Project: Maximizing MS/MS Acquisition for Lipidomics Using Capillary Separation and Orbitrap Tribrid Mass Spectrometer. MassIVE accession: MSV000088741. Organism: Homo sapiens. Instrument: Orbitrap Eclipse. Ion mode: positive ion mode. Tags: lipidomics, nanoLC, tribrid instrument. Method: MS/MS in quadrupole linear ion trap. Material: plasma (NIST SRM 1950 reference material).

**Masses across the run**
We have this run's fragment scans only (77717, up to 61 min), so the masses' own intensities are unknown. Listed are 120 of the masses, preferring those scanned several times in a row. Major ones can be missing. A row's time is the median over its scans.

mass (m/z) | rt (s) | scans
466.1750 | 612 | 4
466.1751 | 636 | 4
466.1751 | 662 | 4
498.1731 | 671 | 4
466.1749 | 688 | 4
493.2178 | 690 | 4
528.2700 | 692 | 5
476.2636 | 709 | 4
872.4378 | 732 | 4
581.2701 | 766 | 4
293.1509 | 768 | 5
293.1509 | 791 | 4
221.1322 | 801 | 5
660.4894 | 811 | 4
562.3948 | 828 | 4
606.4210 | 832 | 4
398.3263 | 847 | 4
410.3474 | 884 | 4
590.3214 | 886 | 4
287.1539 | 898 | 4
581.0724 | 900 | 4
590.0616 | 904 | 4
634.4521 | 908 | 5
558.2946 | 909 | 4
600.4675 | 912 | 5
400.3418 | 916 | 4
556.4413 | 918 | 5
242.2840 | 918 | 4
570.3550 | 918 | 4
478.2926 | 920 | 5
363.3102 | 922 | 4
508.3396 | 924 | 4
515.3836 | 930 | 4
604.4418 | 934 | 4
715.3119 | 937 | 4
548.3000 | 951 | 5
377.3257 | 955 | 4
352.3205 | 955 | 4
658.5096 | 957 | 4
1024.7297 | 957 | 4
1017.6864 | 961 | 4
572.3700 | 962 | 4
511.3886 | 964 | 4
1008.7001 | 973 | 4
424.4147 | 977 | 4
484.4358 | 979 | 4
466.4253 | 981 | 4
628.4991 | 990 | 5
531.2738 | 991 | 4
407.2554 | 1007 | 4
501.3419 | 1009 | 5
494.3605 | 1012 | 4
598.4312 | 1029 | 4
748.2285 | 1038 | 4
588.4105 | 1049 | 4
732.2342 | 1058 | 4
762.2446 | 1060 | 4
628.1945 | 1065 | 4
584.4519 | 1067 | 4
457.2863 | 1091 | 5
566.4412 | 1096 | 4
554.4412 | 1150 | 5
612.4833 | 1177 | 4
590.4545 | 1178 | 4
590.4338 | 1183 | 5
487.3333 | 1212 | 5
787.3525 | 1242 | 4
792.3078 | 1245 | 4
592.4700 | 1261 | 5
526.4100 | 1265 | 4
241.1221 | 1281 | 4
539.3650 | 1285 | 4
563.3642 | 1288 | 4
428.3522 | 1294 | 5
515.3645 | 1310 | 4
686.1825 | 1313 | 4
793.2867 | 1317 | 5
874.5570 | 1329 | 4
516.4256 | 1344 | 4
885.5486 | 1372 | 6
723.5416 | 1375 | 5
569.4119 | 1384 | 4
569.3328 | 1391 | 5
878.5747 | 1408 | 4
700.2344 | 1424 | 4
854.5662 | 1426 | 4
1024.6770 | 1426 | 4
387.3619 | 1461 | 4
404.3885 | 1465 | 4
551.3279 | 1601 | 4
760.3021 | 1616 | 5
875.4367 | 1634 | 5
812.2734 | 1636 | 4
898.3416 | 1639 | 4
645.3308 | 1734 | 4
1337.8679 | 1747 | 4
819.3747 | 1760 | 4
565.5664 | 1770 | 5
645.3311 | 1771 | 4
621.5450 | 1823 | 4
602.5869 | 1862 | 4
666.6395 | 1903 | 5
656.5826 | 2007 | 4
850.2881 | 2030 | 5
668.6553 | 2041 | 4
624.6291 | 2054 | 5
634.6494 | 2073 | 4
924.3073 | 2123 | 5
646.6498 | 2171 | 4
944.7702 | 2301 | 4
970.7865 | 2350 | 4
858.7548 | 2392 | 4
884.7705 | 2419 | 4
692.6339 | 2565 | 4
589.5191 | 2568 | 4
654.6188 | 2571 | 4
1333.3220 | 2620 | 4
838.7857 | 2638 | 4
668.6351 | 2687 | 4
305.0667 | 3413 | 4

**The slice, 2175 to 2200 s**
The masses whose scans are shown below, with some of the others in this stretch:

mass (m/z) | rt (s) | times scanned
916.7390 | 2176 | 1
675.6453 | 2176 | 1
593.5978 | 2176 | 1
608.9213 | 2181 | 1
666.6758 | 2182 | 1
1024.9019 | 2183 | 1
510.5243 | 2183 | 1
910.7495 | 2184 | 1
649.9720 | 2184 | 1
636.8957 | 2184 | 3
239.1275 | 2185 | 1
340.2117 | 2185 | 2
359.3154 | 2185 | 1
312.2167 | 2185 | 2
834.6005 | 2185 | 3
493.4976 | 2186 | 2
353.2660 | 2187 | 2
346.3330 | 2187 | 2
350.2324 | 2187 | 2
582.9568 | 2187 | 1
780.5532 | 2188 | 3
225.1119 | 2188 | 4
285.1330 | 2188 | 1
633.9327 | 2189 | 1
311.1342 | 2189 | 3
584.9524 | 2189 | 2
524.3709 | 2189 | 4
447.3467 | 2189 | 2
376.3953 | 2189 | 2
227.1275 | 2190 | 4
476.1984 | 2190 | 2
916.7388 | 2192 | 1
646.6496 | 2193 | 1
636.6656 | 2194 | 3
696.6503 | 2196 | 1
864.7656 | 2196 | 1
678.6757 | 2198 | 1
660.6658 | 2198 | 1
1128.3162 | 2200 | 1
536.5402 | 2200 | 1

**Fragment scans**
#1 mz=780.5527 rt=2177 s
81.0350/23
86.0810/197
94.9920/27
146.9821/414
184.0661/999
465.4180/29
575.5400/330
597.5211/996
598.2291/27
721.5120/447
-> Ion formula probably C42H80NNaO8P+. Another ion of the same compound would help confirm this.
Fragment ions:
146.9821 C2H5NaO4P+

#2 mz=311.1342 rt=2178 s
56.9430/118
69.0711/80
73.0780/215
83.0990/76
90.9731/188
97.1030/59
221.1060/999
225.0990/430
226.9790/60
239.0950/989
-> Reads as siloxane background ion. A better scan would help confirm this.

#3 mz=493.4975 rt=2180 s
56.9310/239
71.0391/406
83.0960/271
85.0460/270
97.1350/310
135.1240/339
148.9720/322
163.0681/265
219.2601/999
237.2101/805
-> No confident match or formula.

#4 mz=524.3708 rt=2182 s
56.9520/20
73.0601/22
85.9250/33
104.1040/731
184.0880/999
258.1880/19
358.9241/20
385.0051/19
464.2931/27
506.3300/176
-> The ion is C26H55NO7P+.

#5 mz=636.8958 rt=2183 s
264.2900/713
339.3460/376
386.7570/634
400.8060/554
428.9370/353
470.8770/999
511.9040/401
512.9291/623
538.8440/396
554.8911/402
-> Reads as inorganic or metal-containing ion.

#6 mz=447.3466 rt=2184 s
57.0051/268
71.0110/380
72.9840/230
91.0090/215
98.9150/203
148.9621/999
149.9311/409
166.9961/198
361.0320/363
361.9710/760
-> Ion formula probably C28H47O4+. Much of the strong signal is not assigned to this ion.

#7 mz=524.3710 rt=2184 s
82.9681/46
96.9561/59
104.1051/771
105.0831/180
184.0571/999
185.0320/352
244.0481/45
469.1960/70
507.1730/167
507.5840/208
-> The ion is C26H55NO7P+.

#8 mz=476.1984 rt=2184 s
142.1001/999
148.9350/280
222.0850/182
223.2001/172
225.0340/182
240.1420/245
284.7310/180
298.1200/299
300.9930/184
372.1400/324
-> No confident match or formula.

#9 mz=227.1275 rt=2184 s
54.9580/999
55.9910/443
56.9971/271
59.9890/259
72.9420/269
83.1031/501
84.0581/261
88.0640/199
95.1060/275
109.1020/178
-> The ion is C12H19O4+. A better scan would help confirm this. Much of the strong signal is not assigned to this ion.

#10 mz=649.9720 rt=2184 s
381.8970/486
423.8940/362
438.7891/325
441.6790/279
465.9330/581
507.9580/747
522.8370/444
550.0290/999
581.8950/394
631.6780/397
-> Reads as inorganic or metal-containing ion.

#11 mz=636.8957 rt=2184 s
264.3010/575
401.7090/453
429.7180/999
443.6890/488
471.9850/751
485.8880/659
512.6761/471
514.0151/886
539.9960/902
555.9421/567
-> Reads as inorganic or metal-containing ion.

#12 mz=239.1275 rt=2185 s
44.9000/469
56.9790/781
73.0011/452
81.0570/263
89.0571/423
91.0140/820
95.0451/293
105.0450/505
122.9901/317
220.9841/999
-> No annotation.

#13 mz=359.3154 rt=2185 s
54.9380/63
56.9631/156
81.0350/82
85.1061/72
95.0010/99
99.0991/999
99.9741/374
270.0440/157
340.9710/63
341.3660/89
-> Ion formula probably C21H43O4+. A better scan would help confirm this. Much of the strong signal is not assigned to this ion.

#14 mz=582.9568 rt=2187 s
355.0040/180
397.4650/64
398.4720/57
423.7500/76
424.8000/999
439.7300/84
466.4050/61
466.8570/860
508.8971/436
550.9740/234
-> Reads as inorganic or metal-containing ion.

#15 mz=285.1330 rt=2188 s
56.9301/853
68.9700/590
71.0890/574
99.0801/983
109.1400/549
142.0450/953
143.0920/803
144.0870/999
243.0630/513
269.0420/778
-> No annotation.

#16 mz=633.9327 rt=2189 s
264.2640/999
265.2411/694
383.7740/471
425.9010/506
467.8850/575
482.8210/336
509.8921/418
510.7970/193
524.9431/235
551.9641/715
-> Reads as inorganic or metal-containing ion.

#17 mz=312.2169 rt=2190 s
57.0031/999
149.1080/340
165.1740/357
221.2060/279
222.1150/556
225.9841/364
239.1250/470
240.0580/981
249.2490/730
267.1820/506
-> Ion formula probably C17H30NO4+. Much of the strong signal is not assigned to this ion.

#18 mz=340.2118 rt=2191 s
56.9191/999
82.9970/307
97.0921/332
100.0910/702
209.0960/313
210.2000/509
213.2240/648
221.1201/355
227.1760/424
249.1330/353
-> Ion formula probably C18H30NO5+.

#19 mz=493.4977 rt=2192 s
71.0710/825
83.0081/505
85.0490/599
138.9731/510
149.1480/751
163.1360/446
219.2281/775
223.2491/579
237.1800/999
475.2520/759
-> No annotation.

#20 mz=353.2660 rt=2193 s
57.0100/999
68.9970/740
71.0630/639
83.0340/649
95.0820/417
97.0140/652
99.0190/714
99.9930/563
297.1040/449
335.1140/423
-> No confident match or formula.

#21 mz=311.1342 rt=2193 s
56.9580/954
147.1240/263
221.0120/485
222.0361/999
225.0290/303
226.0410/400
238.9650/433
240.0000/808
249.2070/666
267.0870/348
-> Reads as siloxane background ion. A better scan would help confirm this.

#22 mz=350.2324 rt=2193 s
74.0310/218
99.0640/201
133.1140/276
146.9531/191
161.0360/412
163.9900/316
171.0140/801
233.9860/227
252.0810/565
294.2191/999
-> Ion formula probably C20H32NO4+. A better scan would help confirm this. Much of the strong signal is not assigned to this ion.

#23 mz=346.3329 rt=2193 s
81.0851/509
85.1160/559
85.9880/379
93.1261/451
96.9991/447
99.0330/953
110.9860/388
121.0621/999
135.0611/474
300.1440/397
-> No confident match or formula.

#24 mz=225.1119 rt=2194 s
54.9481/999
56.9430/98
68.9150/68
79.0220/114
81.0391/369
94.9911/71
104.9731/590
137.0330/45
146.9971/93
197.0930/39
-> The ion is C12H17O4+. A better scan would help confirm this. Much of the strong signal is not assigned to this ion.

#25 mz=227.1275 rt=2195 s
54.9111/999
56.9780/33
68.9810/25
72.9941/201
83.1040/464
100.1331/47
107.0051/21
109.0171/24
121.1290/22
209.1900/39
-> The ion is C12H19O4+. A better scan would help confirm this. Much of the strong signal is not assigned to this ion.

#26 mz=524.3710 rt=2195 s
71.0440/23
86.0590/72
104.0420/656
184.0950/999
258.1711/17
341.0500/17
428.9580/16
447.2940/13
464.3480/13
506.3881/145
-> The ion is C26H55NO7P+. A better scan would help confirm this.

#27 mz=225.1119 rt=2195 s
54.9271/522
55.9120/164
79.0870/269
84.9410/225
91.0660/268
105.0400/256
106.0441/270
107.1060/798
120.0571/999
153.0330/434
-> Ion formula probably C12H17O4+. Much of the strong signal is not assigned to this ion.

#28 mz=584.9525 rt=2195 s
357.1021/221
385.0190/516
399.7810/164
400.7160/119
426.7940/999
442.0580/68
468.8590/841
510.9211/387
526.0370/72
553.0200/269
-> Reads as inorganic or metal-containing ion.

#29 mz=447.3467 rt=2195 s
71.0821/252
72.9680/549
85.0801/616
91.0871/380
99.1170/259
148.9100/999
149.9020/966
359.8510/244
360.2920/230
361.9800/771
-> Ion formula probably C28H47O4+. Much of the strong signal is not assigned to this ion.

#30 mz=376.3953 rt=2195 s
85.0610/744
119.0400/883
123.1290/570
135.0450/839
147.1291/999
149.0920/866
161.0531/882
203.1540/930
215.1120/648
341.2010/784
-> Unknown.

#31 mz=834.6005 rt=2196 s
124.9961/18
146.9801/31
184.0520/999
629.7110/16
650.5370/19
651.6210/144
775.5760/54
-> Ion formula probably C48H85NO8P+.

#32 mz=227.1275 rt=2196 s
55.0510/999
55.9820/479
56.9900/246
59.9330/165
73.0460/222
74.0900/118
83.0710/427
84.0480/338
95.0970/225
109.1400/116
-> The ion is C12H19O4+. A better scan would help confirm this. Much of the strong signal is not assigned to this ion.

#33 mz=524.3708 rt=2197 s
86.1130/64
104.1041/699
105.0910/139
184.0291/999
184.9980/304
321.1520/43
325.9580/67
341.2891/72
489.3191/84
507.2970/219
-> The ion is C26H55NO7P+.

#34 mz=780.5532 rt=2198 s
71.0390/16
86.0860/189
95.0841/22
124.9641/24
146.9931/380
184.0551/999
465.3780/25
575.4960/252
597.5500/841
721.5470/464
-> Ion formula probably C44H79NO8P+.

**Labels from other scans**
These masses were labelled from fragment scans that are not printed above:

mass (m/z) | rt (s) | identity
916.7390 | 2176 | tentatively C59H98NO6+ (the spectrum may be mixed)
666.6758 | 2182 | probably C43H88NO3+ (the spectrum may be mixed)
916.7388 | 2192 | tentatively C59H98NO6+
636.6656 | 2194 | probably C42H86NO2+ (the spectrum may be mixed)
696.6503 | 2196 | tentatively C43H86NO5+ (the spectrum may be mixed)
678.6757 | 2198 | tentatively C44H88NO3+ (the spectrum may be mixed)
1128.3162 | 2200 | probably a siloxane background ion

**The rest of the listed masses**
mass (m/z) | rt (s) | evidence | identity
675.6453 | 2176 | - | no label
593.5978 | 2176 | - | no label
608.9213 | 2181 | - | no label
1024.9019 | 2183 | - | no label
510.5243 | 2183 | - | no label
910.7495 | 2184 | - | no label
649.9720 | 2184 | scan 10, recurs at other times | probably an inorganic or metal-containing ion (perhaps background, or a peak's tail)
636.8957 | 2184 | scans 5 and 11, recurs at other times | probably an inorganic or metal-containing ion (perhaps background, or a peak's tail)
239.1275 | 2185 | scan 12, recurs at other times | no label (perhaps background, or a peak's tail)
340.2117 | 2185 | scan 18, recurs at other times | tentatively C18H30NO5+ (perhaps background, or a peak's tail)
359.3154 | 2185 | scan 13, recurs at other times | tentatively C21H43O4+ (the spectrum may be mixed) (perhaps background, or a peak's tail)
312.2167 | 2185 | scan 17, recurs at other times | tentatively C17H30NO4+ (the spectrum may be mixed) (perhaps background, or a peak's tail)
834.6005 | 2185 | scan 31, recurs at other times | tentatively C48H85NO8P+ (perhaps background, or a peak's tail)
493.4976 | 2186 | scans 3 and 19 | no label
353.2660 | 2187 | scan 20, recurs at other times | no label (perhaps background, or a peak's tail)
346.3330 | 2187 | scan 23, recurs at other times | no label (perhaps background, or a peak's tail)
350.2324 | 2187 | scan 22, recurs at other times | tentatively C20H32NO4+ (the spectrum may be mixed) (perhaps background, or a peak's tail)
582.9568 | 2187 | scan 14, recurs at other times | probably an inorganic or metal-containing ion (perhaps background, or a peak's tail)
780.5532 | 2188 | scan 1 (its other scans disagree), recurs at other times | tentatively C42H80NNaO8P+ (perhaps background, or a peak's tail)
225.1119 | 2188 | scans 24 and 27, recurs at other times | probably C12H17O4+ (the spectrum may be mixed) (perhaps background, or a peak's tail)
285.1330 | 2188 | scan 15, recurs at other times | no label (perhaps background, or a peak's tail)
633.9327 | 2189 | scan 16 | probably an inorganic or metal-containing ion
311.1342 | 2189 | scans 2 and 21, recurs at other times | probably a siloxane background ion (perhaps background, or a peak's tail)
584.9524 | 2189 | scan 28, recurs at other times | probably an inorganic or metal-containing ion (perhaps background, or a peak's tail)
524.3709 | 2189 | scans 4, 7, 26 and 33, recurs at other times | C26H55NO7P+ (perhaps background, or a peak's tail)
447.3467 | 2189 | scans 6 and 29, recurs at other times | tentatively C28H47O4+ (the spectrum may be mixed) (perhaps background, or a peak's tail)
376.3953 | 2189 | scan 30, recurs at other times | no label (perhaps background, or a peak's tail)
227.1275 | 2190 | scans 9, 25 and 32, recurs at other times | probably C12H19O4+ (the spectrum may be mixed) (perhaps background, or a peak's tail)
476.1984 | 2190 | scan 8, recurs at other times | no label (perhaps background, or a peak's tail)
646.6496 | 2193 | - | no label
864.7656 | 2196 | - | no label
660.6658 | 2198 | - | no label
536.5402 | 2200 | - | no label